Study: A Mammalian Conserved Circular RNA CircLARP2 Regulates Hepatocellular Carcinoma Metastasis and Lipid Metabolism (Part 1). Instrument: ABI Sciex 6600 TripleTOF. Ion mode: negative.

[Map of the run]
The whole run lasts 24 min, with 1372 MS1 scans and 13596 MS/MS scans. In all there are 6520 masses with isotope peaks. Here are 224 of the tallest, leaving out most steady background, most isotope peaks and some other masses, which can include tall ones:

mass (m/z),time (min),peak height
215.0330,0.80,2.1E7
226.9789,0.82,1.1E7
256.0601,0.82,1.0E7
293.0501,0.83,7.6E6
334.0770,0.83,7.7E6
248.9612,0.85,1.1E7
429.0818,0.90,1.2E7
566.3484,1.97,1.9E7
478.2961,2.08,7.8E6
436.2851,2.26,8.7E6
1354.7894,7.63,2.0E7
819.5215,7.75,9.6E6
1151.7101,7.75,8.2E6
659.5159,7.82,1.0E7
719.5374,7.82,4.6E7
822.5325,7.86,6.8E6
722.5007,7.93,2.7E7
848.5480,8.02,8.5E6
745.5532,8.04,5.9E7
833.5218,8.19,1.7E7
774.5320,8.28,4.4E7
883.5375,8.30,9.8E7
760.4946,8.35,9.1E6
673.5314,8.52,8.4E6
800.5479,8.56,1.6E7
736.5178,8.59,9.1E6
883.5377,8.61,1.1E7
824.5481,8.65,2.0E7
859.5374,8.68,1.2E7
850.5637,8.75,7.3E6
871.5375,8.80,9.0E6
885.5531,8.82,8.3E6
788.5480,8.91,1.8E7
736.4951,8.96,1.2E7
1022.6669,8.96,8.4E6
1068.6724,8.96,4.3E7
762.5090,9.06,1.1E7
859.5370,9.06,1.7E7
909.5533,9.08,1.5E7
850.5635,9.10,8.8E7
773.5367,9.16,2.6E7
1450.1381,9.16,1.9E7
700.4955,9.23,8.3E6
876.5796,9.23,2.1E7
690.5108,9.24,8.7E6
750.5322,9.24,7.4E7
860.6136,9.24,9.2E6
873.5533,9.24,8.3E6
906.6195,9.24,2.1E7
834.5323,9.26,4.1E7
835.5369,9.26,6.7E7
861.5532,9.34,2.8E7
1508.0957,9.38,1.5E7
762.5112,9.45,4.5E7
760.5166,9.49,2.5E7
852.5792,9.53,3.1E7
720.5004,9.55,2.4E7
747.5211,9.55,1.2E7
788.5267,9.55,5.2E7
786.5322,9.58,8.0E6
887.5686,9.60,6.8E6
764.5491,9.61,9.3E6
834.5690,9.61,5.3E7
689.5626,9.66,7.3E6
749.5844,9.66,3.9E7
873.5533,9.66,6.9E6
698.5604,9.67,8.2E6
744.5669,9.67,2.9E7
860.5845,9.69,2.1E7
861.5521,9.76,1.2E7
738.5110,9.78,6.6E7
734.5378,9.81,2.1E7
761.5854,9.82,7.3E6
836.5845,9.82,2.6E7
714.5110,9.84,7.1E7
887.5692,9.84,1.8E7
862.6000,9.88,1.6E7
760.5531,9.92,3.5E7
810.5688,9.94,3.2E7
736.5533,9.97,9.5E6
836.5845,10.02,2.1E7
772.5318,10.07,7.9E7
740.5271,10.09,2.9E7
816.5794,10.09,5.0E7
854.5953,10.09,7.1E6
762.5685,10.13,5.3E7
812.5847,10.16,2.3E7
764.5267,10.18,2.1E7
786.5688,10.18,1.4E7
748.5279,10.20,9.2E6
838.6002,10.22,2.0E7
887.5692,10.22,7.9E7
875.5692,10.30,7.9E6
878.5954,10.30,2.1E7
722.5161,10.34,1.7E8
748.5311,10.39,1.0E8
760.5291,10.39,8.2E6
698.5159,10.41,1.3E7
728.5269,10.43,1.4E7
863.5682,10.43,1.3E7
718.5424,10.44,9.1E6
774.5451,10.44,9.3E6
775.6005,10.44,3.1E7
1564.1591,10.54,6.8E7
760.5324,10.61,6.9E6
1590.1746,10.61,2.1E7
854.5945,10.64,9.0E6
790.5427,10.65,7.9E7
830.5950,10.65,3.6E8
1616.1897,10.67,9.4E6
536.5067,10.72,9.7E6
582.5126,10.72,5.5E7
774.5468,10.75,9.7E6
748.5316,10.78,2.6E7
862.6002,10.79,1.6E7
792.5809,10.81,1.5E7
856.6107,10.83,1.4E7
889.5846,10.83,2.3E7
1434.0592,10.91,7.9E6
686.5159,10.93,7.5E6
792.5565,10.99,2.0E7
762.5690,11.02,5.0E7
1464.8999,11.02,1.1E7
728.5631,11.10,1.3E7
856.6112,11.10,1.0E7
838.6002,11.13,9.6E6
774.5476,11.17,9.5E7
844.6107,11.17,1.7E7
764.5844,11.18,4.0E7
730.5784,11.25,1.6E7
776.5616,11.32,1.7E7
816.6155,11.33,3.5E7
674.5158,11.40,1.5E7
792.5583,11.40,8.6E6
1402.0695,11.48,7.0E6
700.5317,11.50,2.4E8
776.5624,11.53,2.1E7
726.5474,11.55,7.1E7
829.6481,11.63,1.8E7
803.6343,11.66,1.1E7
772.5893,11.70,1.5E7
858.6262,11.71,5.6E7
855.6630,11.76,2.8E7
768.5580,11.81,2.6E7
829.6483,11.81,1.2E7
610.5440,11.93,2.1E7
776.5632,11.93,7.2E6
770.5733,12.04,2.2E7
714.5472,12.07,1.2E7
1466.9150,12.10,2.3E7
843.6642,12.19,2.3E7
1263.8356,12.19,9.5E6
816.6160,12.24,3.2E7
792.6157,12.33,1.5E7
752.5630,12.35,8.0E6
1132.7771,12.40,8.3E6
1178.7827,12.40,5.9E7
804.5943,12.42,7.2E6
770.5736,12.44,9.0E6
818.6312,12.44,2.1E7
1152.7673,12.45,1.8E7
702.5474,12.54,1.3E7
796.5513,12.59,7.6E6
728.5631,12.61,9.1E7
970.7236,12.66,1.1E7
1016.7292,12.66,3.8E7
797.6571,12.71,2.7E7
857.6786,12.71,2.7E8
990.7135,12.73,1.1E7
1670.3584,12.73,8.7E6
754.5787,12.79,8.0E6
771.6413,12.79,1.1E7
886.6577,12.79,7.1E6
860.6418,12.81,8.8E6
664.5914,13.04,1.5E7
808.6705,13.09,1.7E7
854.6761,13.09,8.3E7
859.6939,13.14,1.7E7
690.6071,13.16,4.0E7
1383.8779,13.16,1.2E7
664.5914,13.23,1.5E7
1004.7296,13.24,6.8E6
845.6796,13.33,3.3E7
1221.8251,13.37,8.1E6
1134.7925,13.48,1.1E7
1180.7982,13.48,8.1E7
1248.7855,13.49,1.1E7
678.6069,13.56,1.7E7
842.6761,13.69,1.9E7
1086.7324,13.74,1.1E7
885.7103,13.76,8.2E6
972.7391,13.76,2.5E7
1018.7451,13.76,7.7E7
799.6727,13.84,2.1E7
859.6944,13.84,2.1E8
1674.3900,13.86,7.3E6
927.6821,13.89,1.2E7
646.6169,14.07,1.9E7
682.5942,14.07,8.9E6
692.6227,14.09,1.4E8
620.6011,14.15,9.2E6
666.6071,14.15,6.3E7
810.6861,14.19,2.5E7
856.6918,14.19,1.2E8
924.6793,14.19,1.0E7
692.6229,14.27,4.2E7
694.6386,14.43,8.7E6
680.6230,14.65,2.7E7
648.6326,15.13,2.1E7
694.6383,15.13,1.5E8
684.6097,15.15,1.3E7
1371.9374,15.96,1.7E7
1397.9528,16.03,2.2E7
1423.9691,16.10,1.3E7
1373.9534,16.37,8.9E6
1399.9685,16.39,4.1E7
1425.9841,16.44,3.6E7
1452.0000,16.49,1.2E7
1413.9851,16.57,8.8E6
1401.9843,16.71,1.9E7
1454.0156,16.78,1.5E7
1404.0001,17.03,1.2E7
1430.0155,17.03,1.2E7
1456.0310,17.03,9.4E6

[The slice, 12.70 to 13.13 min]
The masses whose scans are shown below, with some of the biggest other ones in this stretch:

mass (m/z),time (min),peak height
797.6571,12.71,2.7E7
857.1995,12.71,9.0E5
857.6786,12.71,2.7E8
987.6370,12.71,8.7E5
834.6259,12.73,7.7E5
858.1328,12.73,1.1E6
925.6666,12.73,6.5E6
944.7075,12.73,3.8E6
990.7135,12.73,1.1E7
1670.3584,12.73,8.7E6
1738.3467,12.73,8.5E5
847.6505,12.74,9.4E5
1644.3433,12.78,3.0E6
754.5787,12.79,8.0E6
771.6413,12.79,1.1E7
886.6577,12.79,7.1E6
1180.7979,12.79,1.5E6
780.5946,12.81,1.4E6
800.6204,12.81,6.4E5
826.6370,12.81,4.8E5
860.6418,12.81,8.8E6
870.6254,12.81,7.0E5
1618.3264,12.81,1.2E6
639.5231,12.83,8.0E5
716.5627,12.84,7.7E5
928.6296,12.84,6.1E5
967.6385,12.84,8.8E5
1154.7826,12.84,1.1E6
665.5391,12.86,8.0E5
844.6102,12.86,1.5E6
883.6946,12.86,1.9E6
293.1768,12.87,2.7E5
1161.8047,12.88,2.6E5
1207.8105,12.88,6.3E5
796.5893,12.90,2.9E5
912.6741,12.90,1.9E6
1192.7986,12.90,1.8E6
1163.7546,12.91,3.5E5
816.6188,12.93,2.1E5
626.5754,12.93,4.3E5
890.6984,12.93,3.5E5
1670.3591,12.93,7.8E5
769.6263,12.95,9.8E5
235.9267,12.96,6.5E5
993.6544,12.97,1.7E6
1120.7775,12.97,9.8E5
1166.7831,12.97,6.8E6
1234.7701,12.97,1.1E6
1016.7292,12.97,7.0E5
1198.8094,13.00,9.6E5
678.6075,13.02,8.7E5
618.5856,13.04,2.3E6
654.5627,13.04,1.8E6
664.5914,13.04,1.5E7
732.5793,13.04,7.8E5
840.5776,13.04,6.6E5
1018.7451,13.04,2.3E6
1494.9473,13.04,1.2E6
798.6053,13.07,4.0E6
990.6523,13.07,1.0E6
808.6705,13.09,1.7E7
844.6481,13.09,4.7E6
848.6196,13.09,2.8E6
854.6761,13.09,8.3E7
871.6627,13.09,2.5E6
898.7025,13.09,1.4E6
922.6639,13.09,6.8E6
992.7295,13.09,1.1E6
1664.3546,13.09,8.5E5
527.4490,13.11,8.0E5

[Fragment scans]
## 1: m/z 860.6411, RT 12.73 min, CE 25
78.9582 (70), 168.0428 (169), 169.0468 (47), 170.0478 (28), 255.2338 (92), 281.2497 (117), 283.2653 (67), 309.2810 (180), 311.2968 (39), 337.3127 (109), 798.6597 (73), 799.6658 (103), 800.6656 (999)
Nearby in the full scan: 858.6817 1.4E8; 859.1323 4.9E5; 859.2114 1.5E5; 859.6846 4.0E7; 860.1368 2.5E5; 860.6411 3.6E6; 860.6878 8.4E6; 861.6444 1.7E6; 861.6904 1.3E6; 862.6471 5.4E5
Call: Best ion formula, uncertain: C47H91NO10P-. The spectrum may be mixed.

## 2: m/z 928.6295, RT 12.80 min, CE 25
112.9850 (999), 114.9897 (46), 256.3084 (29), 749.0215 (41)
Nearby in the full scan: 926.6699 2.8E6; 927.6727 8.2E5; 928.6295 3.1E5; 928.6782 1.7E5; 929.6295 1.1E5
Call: Best ion formula, uncertain: C48H92NNaO12P-. This ion alone may not settle the call.

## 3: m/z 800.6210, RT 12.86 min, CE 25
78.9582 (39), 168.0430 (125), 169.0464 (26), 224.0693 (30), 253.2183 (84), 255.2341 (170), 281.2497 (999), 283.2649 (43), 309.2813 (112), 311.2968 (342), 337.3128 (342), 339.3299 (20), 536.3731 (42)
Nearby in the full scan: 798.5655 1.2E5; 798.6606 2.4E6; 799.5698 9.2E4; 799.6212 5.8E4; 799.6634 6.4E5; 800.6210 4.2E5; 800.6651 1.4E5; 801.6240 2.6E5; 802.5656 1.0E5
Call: Ion formula C45H87NO8P-; adduct and structure open. Class: Glycerophospholipids.
Peak assignments:
  168.0430 C4H11NO4P-
  253.2183 C16H29O2-
  255.2341 C16H31O2-
  281.2497 C18H33O2-
  283.2649 C18H35O2-
  309.2813 C20H37O2-
  311.2968 C20H39O2-
  337.3128 C22H41O2-
  536.3731 C27H55NO7P-

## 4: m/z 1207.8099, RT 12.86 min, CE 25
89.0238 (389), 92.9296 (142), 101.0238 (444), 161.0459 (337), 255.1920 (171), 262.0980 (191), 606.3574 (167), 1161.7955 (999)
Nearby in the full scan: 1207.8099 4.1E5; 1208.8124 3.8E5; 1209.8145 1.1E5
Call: Best ion formula, uncertain: C62H115N2O20-.

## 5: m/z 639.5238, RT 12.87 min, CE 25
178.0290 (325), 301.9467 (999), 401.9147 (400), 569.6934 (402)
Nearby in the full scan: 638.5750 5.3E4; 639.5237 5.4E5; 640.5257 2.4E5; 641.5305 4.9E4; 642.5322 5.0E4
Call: Reads as inorganic or metal-containing ion.

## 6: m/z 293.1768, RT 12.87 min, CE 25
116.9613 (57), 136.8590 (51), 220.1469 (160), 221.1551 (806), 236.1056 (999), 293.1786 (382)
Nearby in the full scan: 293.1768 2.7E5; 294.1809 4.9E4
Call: Ion C17H25O4-, likely [M-H]- of C17H26O4; structure open.
Chance of each structure for C17H26O4 [M-H]-:
  0.18 CC(C)(C)C1=CC(O)(CCC(=O)O)C=C(C(C)(C)C)C1=O
  0.04 CCOC(=O)C1=CC(O)(C(C)(C)C)C(=O)C(C(C)(C)C)=C1
  0.04 (3,5-ditert-butyl-4-hydroxyphenyl) 3-hydroxypropanoate, CC(C)(C)c1cc(OC(=O)CCO)cc(C(C)(C)C)c1O
  0.74 not listed
Peak assignments:
  220.1469 C14H20O2-•
  221.1551 C14H21O2- loss of C3H4O2
  236.1056 C13H16O4-•
  293.1786 precursor

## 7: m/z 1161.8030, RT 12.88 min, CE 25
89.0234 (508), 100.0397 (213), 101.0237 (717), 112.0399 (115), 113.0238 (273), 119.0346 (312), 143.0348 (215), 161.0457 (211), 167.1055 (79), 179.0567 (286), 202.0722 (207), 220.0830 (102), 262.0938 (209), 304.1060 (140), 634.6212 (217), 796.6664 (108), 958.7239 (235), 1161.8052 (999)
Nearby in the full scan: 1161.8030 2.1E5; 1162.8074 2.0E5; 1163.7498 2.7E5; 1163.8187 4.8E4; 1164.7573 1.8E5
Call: Best ion formula, uncertain: C61H113N2O18-. This ion alone may not settle the call.
Peak assignments:
  100.0397 C4H6NO2-
  112.0399 C5H6NO2-
  113.0238 C5H5O3-
  119.0346 C4H7O4-
  143.0348 C6H7O4-
  161.0457 C6H9O5-
  179.0567 C6H11O6-
  202.0722 C8H12NO5-
  220.0830 C8H14NO6-
  262.0938 C10H16NO7-
  958.7239 C53H100NO13-
  1161.8052 precursor

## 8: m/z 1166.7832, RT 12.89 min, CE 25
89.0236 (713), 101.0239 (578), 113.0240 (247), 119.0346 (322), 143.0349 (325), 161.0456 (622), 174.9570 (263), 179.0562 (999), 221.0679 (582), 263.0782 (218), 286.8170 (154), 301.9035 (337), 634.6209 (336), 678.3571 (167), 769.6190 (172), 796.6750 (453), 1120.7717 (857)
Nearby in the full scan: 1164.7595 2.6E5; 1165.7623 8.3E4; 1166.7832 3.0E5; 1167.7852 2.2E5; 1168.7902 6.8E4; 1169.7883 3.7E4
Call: Ion formula C60H112NO20-; adduct and structure open. Class: Sphingolipids.
Peak assignments:
  101.0239 C4H5O3-
  113.0240 C5H5O3-
  119.0346 C4H7O4-
  143.0349 C6H7O4-
  161.0456 C6H9O5-
  179.0562 C6H11O6-
  221.0679 C8H13O7-
  263.0782 C10H15O8-
  678.3571 C28H56NO17-

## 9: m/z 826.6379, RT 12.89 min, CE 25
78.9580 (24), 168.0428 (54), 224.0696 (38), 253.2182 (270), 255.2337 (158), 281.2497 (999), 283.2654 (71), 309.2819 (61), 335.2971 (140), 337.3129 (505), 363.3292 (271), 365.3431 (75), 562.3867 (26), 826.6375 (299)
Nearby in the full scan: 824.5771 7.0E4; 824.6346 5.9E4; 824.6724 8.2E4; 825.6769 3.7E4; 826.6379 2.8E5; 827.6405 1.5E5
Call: Ion formula C47H89NO8P-; adduct and structure open. Class: Glycerophospholipids.
Peak assignments:
  168.0428 C4H11NO4P-
  253.2182 C16H29O2-
  255.2337 C16H31O2-
  281.2497 C18H33O2-
  283.2654 C18H35O2-
  309.2819 C20H37O2-
  335.2971 C22H39O2-
  337.3129 C22H41O2-
  365.3431 C24H45O2-
  826.6375 precursor

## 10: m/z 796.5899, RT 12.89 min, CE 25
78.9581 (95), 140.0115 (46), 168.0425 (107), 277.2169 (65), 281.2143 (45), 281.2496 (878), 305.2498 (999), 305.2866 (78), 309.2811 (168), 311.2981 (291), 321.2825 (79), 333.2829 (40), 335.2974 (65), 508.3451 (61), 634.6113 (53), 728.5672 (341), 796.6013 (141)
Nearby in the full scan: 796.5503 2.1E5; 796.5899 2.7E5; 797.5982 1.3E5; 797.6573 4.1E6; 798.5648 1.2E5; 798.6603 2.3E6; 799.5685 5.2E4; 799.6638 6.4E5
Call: Level 3: PE 20:0_20:3 | C45H84NO8P | [M-H]-. Double-bond positions are not determined.
Peak assignments:
  140.0115 C2H7NO4P-
  168.0425 C8H8O4-•
  281.2496 C18H33O2-
  305.2498 C20H33O2-
  305.2866 C21H37O-
  309.2811 C20H37O2-
  335.2974 C22H39O2-

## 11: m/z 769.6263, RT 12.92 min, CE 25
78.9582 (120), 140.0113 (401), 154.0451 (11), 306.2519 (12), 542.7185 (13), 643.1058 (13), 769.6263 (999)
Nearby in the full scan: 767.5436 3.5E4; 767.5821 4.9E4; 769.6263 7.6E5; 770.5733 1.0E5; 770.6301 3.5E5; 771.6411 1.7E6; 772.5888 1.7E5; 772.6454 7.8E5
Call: A weak lead: PE-Cer 42:2;O2, C44H87N2O6P, [M-H]-. This scan alone may not settle the call.
Peak assignments:
  140.0113 C2H7NO4P-
  769.6263 precursor

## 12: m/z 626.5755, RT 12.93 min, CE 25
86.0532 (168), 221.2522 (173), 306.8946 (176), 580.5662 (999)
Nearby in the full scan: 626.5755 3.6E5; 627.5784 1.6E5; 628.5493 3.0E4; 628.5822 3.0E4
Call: Ion formula C38H76NO5-; adduct and structure open. This scan alone may not settle the call.

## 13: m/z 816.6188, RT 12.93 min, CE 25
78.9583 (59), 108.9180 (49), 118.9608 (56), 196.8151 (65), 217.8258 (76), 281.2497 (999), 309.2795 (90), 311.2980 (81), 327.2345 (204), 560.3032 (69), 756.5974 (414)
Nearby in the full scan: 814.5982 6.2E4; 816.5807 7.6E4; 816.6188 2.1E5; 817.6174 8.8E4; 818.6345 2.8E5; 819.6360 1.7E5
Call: Ion C45H87NO9P-, likely [M+HCOO]- of C44H86NO7P; structure open. Class: Glycerophospholipids.
Peak assignments:
  78.9583 O3P-
  281.2497 C18H33O2-
  327.2345 C22H31O2-

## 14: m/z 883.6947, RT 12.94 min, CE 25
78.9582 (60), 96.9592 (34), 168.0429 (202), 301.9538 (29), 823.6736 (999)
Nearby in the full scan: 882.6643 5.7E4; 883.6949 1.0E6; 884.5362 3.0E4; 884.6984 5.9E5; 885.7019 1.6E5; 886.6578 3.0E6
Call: Lipid: SM 44:3;O2 (C49H95N2O6P, [M+HCOO]-).
Peak assignments:
  168.0429 C4H11NO4P-
  823.6736 C48H92N2O6P- loss of C2H4O2

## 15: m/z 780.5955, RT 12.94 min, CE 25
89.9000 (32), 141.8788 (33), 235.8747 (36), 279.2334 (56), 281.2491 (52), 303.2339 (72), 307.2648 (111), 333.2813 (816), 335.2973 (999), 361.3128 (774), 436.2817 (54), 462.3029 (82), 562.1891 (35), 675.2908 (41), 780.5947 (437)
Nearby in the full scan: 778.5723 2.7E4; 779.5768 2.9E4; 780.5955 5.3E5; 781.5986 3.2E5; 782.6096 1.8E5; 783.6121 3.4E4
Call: Ion C45H83NO7P-, likely [M-H]- of C45H84NO7P; structure open. Class: Glycerophospholipids.
Peak assignments:
  279.2334 C18H31O2-
  281.2491 C18H33O2-
  303.2339 C20H31O2-
  307.2648 C20H35O2-
  333.2813 C22H37O2-
  335.2973 C22H39O2-
  361.3128 C24H41O2-
  780.5947 precursor

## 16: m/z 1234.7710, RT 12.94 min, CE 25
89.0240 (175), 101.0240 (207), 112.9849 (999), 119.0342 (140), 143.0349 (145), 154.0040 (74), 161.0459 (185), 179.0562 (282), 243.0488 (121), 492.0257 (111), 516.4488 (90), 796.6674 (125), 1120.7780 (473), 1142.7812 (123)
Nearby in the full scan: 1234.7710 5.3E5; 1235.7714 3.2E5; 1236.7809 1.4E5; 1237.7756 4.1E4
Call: Comes out with scan 8, and the two masses fit one molecule, C59H111NO18, as [M+HCOO]- there and [M+HCOO+HCOONa]- here. So this ion is probably C61H113NNaO22-.
Peak assignments:
  89.0240 C3H5O3-
  101.0240 C4H5O3-
  143.0349 C6H7O4-
  161.0459 C6H9O5-
  179.0562 C6H11O6-
  243.0488 C8H12NaO7-
  796.6674 C45H91NNaO8-
  1120.7780 C59H110NO18-

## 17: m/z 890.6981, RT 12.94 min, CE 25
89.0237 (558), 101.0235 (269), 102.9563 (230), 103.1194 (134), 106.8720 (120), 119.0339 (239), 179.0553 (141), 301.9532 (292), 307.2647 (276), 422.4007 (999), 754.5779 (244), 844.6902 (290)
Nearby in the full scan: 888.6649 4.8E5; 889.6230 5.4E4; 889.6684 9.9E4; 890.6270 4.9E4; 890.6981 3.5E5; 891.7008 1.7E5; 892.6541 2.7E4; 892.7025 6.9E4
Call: Ion formula C49H96NO12-; adduct and structure open.

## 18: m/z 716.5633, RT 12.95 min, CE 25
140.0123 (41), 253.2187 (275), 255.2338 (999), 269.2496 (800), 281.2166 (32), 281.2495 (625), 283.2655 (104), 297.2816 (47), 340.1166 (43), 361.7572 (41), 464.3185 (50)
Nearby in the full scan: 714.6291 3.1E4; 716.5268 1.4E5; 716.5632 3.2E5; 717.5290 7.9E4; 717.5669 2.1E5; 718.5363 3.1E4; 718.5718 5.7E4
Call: Ion formula C40H79NO7P-; adduct and structure open. Class: Glycerophospholipids.
Peak assignments:
  140.0123 C2H7NO4P-
  253.2187 C16H29O2-
  255.2338 C16H31O2-
  269.2496 C17H33O2-
  281.2495 C18H33O2-
  283.2655 C18H35O2-
  297.2816 C19H37O2-

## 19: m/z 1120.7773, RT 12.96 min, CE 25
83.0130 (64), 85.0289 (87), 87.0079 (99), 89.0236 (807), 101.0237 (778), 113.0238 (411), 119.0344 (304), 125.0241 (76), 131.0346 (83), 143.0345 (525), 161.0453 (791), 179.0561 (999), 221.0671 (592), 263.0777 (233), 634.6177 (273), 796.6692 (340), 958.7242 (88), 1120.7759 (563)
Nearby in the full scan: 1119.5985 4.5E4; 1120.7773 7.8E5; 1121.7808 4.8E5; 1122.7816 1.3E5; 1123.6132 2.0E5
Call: Comes out with scan 8, and together they fit one molecule, C59H111NO18, as [M+HCOO]- there and [M-H]- here. [M-H]- of C59H111NO18; a weak lead is CCCCCCCCCCCCCCC=CC(O)C(COC1OC(COC2OC(CO)C(OC3OC(CO)C(O)C(O)C3O)C(O)C2O)C(O)C(O)C1O)NC(=O)CCCCCCCCCCCCCCCCCCCCC or something close to it. Class: Sphingolipids.
Chance of each structure for C59H111NO18 [M-H]-:
  0.10 CCCCCCCCCCCCCCC=CC(O)C(COC1OC(COC2OC(CO)C(OC3OC(CO)C(O)C(O)C3O)C(O)C2O)C(O)C(O)C1O)NC(=O)CCCCCCCCCCCCCCCCCCCCC
  0.08 CCCCCCCCCCCCCC=CC(O)C(COC1OC(CO)C(OC2OC(CO)C(OC3OC(CO)C(O)C(O)C3O)C(O)C2O)C(O)C1O)NC(=O)CCCCCCCCCCCCCCCCCCCCCC
  0.07 CCCCCCCCCCCCCCCCCCCCCC(=O)NC(COC1OC(COC2OC(COC3OC(CO)C(O)C(O)C3O)C(O)C(O)C2O)C(O)C(O)C1O)C(O)C=CCCCCCCCCCCCC(C)C
  0.04 CCCCCCCCCCCCCC=CC(O)C(COC1OC(COC2OC(COC3OC(CO)C(O)C(O)C3O)C(O)C(O)C2O)C(O)C(O)C1O)NC(=O)CCCCCCCCCCCCCCCCCCCCCC (in silico)
  0.71 not listed
Peak assignments:
  85.0289 C4H5O2-
  113.0238 C5H5O3-
  125.0241 C6H5O3-
  131.0346 C5H7O4-
  143.0345 C6H7O4-
  161.0453 C6H9O5-
  179.0561 C6H11O6-
  221.0671 C8H13O7-
  263.0777 C10H15O8-
  634.6177 C41H80NO3-
  796.6692 C47H90NO8-
  958.7242 C53H100NO13-
  1120.7759 precursor

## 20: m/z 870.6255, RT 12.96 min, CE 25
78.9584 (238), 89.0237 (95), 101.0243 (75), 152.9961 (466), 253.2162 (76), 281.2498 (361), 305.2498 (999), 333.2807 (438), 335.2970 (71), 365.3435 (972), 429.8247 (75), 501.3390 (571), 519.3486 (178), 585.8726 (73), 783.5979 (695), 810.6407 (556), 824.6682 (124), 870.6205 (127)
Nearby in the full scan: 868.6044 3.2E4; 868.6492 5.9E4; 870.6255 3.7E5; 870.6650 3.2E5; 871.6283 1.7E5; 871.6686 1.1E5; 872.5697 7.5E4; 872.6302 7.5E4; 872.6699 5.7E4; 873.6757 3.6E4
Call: Fragments are those of a phosphatidylserine. Mass fits PS 18:1_24:1, C48H90NO10P, as [M-H]-. Chain lengths come from the fragments; sn-positions and double-bond positions are open.
Peak assignments:
  78.9584 O3P-
  89.0237 C3H5O3-
  101.0243 C4H5O3-
  152.9961 C3H6O5P-
  281.2498 C18H33O2-
  305.2498 C20H33O2-
  333.2807 C22H37O2-
  335.2970 C22H39O2-
  365.3435 C24H45O2-
  519.3486 C27H52O7P-
  870.6205 precursor

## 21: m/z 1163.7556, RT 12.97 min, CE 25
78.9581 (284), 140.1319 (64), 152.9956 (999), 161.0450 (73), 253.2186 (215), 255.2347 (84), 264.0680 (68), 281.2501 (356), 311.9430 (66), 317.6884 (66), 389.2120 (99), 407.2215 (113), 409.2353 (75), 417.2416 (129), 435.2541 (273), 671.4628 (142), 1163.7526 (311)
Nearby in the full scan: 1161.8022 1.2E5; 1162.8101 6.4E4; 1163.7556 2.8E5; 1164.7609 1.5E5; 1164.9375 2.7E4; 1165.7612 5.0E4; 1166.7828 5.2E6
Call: Best ion formula, uncertain: C61H113O16P2-.
Chance of each structure for C61H114O16P2 [M-H]-:
  0.08 CCCCCCC=CCCCCCCCC(=O)OCC(COP(=O)(O)OCC(O)COP(=O)(O)OCC(O)COC(=O)CCCCCCCC=CCCCCCCCC)OC(=O)CCCCCCCC=CCCCCCCCC
  0.06 CCCCCCC=CCCCCCCCC(=O)OC(COC(=O)CCCCCCCC=CCCCCCCCC)COP(=O)(O)OCC(O)COP(=O)(O)OCC(O)COC(=O)CCCCCCCC=CCCCCCCCC
  0.86 not listed
Peak assignments:
  152.9956 C3H6O5P-
  253.2186 C16H29O2-
  255.2347 C16H31O2-
  281.2501 C18H33O2-
  389.2120 C19H34O6P-
  407.2215 C19H36O7P-
  417.2416 C21H38O6P-
  435.2541 C21H40O7P-
  671.4628 C33H67O13-
  1163.7526 precursor

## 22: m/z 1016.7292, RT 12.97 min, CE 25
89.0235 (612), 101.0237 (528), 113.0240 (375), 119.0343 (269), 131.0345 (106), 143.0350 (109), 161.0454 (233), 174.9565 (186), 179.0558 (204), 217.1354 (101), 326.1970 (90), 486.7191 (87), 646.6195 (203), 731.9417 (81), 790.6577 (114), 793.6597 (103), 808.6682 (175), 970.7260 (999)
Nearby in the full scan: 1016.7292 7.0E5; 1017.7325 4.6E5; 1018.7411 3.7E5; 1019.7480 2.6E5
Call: Ion formula C55H102NO15-; adduct and structure open. Class: Sphingolipids.
Peak assignments:
  113.0240 C5H5O3-
  131.0345 C5H7O4-
  143.0350 C6H7O4-
  161.0454 C6H9O5-
  179.0558 C6H11O6-
  790.6577 C48H88NO7-
  793.6597 C48H89O8-
  808.6682 C48H90NO8-
  970.7260 C54H100NO13- loss of CH2O2

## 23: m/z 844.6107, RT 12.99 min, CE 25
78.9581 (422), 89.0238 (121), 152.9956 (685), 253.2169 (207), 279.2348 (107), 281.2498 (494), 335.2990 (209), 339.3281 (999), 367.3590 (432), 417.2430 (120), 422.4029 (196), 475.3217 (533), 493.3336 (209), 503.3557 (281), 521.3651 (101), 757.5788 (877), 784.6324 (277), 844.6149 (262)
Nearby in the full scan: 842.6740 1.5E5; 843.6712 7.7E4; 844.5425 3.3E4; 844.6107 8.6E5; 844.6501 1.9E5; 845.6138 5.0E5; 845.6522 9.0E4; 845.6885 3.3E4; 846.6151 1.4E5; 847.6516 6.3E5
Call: Lipid: PS 40:1 (C46H88NO10P, [M-H]-).
Peak assignments:
  89.0238 C3H5O3-
  152.9956 C3H6O5P-
  279.2348 C18H31O2-
  281.2498 C18H33O2-
  339.3281 C22H43O2-
  367.3590 C24H47O2-
  417.2430 C21H38O6P-
  422.4029 C27H52NO2-
  475.3217 C25H48O6P-
  493.3336 C28H48NO4P-•
  521.3651 C30H52NO4P-•
  757.5788 C43H82O8P- loss of C3H5NO2
  844.6149 precursor

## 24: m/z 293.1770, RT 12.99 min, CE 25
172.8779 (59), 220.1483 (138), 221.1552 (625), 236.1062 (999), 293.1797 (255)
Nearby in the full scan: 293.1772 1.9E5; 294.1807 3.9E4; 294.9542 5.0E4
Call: Ion C17H25O4-, likely [M-H]- of C17H26O4; structure open.
Chance of each structure for C17H26O4 [M-H]-:
  0.18 CC(C)(C)C1=CC(O)(CCC(=O)O)C=C(C(C)(C)C)C1=O
  0.04 CCOC(=O)C1=CC(O)(C(C)(C)C)C(=O)C(C(C)(C)C)=C1
  0.04 (3,5-ditert-butyl-4-hydroxyphenyl) 3-hydroxypropanoate, CC(C)(C)c1cc(OC(=O)CCO)cc(C(C)(C)C)c1O
  0.74 not listed
Peak assignments:
  220.1483 C14H20O2-•
  221.1552 C14H21O2- loss of C3H4O2
  236.1062 C13H16O4-•
  293.1797 precursor

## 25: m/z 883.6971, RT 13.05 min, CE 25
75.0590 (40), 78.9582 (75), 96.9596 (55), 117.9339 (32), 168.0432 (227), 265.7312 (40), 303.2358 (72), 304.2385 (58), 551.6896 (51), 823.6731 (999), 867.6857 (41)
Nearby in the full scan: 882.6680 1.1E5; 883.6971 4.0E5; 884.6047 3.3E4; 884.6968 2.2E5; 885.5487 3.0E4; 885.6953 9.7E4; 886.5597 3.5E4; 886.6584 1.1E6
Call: sphingomyelin; SM 44:3;O2; C49H95N2O6P; [M+HCOO]-.
Peak assignments:
  168.0432 C4H11NO4P-
  823.6731 C48H92N2O6P- loss of C2H4O2

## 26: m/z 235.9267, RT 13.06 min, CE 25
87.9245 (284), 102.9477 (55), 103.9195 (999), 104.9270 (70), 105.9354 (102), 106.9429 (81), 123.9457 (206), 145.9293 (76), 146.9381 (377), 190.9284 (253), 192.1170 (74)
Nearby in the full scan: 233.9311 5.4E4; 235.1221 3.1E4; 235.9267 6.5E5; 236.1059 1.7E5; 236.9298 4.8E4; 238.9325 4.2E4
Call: Reads as inorganic or metal-containing ion.

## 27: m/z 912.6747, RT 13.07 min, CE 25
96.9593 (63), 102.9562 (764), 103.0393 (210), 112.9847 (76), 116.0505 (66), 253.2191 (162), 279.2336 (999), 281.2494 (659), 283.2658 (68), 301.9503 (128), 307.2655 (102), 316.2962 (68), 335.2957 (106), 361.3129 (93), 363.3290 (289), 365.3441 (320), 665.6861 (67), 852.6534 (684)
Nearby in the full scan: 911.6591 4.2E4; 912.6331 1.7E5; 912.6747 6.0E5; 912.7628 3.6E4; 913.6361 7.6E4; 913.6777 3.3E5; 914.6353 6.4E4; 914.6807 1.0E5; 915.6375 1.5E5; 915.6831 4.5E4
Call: phosphatidylcholine; PC 42:3; C50H94NO8P; [M+HCOO]-.
Peak assignments:
  116.0505 C8H6N-
  253.2191 C16H29O2-
  279.2336 C18H31O2-
  281.2494 C18H33O2-
  283.2658 C18H35O2-
  307.2655 C20H35O2-
  335.2957 C22H39O2-
  361.3129 C24H41O2-
  363.3290 C24H43O2-
  365.3441 C24H45O2-
  852.6534 C49H91NO8P- loss of C2H4O2

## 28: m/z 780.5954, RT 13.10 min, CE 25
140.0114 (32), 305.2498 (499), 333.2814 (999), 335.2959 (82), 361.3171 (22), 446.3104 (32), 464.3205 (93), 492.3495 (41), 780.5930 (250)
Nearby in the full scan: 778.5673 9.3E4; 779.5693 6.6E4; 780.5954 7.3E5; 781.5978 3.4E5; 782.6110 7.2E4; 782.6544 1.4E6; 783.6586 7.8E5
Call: Ion C45H83NO7P-, likely [M-H]- of C45H84NO7P; structure open. Class: Glycerophospholipids.
Peak assignments:
  305.2498 C20H33O2-
  333.2814 C22H37O2-
  335.2959 C22H39O2-
  780.5930 precursor

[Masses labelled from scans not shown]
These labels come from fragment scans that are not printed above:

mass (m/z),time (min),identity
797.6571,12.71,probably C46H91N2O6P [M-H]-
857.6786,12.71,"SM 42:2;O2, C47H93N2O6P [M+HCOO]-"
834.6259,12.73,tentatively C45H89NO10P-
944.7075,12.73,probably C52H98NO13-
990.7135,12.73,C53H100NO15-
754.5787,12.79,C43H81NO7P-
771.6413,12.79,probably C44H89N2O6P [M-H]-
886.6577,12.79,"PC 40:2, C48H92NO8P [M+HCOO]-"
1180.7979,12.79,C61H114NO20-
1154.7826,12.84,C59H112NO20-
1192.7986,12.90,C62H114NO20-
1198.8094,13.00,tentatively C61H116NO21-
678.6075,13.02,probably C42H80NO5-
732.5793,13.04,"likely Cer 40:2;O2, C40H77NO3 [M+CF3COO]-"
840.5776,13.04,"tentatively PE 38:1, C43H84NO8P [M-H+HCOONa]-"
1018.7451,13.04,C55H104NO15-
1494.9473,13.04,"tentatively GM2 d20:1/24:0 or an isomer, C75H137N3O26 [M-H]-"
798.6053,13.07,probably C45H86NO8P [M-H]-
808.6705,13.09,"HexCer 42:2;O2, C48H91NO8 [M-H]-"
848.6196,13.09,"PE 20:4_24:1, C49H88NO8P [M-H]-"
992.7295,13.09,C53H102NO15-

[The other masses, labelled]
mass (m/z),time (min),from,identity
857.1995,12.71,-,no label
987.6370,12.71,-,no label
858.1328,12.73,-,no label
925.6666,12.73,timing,probably [M+HCOO+HCOONa]- of the molecule that gives 857.6786 (SM 42:2;O2)
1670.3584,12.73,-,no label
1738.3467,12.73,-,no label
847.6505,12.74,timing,probably [M+Cl]- of the molecule that gives 857.6786 (SM 42:2;O2)
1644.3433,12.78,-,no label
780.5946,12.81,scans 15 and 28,probably C45H84NO7P [M-H]-
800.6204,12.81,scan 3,C45H87NO8P-
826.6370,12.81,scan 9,C47H89NO8P-
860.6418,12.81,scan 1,tentatively C47H91NO10P- (the spectrum may be mixed)
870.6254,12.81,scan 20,"PS 18:1_24:1, C48H90NO10P [M-H]-"
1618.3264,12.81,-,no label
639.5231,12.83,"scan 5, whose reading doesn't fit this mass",no label
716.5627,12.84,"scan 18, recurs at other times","C40H79NO7P- (perhaps background, or a peak's tail)"
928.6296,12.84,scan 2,tentatively C48H92NNaO12P-
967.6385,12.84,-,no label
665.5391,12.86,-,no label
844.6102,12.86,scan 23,"PS 40:1, C46H88NO10P [M-H]-"
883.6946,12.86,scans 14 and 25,"SM 44:3;O2, C49H95N2O6P [M+HCOO]-"
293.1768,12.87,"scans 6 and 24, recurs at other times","probably C17H26O4 [M-H]- (perhaps background, or a peak's tail)"
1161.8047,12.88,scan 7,tentatively C61H113N2O18-
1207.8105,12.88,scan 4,tentatively C62H115N2O20-
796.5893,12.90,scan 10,"PE 20:0_20:3, C45H84NO8P [M-H]-"
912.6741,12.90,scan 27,"PC 42:3, C50H94NO8P [M+HCOO]-"
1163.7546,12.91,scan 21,tentatively C61H113O16P2-
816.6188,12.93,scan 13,probably C44H86NO7P [M+HCOO]-
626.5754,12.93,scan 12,probably C38H76NO5-
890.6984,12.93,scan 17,probably C49H96NO12-
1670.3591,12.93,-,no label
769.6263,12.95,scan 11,"tentatively PE-Cer 42:2;O2, C44H87N2O6P [M-H]-"
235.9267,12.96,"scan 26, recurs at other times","probably an inorganic or metal-containing ion (perhaps background, or a peak's tail)"
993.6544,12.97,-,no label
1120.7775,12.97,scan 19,"tentatively CCCCCCCCCCCCCCC=CC(O)C(COC1OC(COC2OC(CO)C(OC3OC(CO)C(O)C(O)C3O)C(O)C2O)C(O)C(O)C1O)NC(=O)CCCCCCCCCCCCCCCCCCCCC or an isomer, C59H111NO18 [M-H]-"
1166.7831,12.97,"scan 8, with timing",probably [M+HCOO]- of the molecule that gives 1120.7775 (C59H111NO18)
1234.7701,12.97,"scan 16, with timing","probably C61H113NNaO22-, though it may just be [M+CF3COO]- of the molecule that gives 1120.7775 (C59H111NO18)"
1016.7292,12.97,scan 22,C55H102NO15-
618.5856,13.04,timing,probably [M-H]- of the molecule that gives 732.5793 (likely Cer 40:2;O2)
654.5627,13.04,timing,probably [M+Cl]- of the molecule that gives 732.5793 (likely Cer 40:2;O2)
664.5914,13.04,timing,probably [M+HCOO]- of the molecule that gives 732.5793 (likely Cer 40:2;O2)
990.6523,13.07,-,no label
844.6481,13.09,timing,probably [M+Cl]- of the molecule that gives 808.6705 (HexCer 42:2;O2)
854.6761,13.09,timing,probably [M+HCOO]- of the molecule that gives 808.6705 (HexCer 42:2;O2)
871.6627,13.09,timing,probably [M+NO3]- of the molecule that gives 808.6705 (HexCer 42:2;O2)
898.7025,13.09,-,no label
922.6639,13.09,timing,probably [M+CF3COO]- of the molecule that gives 808.6705 (HexCer 42:2;O2)
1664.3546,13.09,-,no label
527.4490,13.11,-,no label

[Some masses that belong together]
- At 12.71 min, 3 masses probably come from one molecule, SM 42:2;O2 (C47H93N2O6P): 857.6786 [M+HCOO]-, 847.6505 [M+Cl]- and 925.6666 [M+HCOO+HCOONa]-.
- At 12.97 min, 2 masses probably come from one molecule, tentatively CCCCCCCCCCCCCCC=CC(O)C(COC1OC(COC2OC(CO)C(OC3OC(CO)C(O)C(O)C3O)C(O)C2O)C(O)C(O)C1O)NC(=O)CCCCCCCCCCCCCCCCCCCCC or an isomer (C59H111NO18): 1120.7775 [M-H]- and 1166.7831 [M+HCOO]-.
- At 13.04 min, 4 masses probably come from one molecule, likely Cer 40:2;O2 (C40H77NO3): 732.5793 [M+CF3COO]-, 618.5856 [M-H]-, 664.5914 [M+HCOO]- and 654.5627 [M+Cl]-.
- At 13.09 min, 5 masses probably come from one molecule, HexCer 42:2;O2 (C48H91NO8): 808.6705 [M-H]-, 854.6761 [M+HCOO]-, 844.6481 [M+Cl]-, 871.6627 [M+NO3]- and 922.6639 [M+CF3COO]-.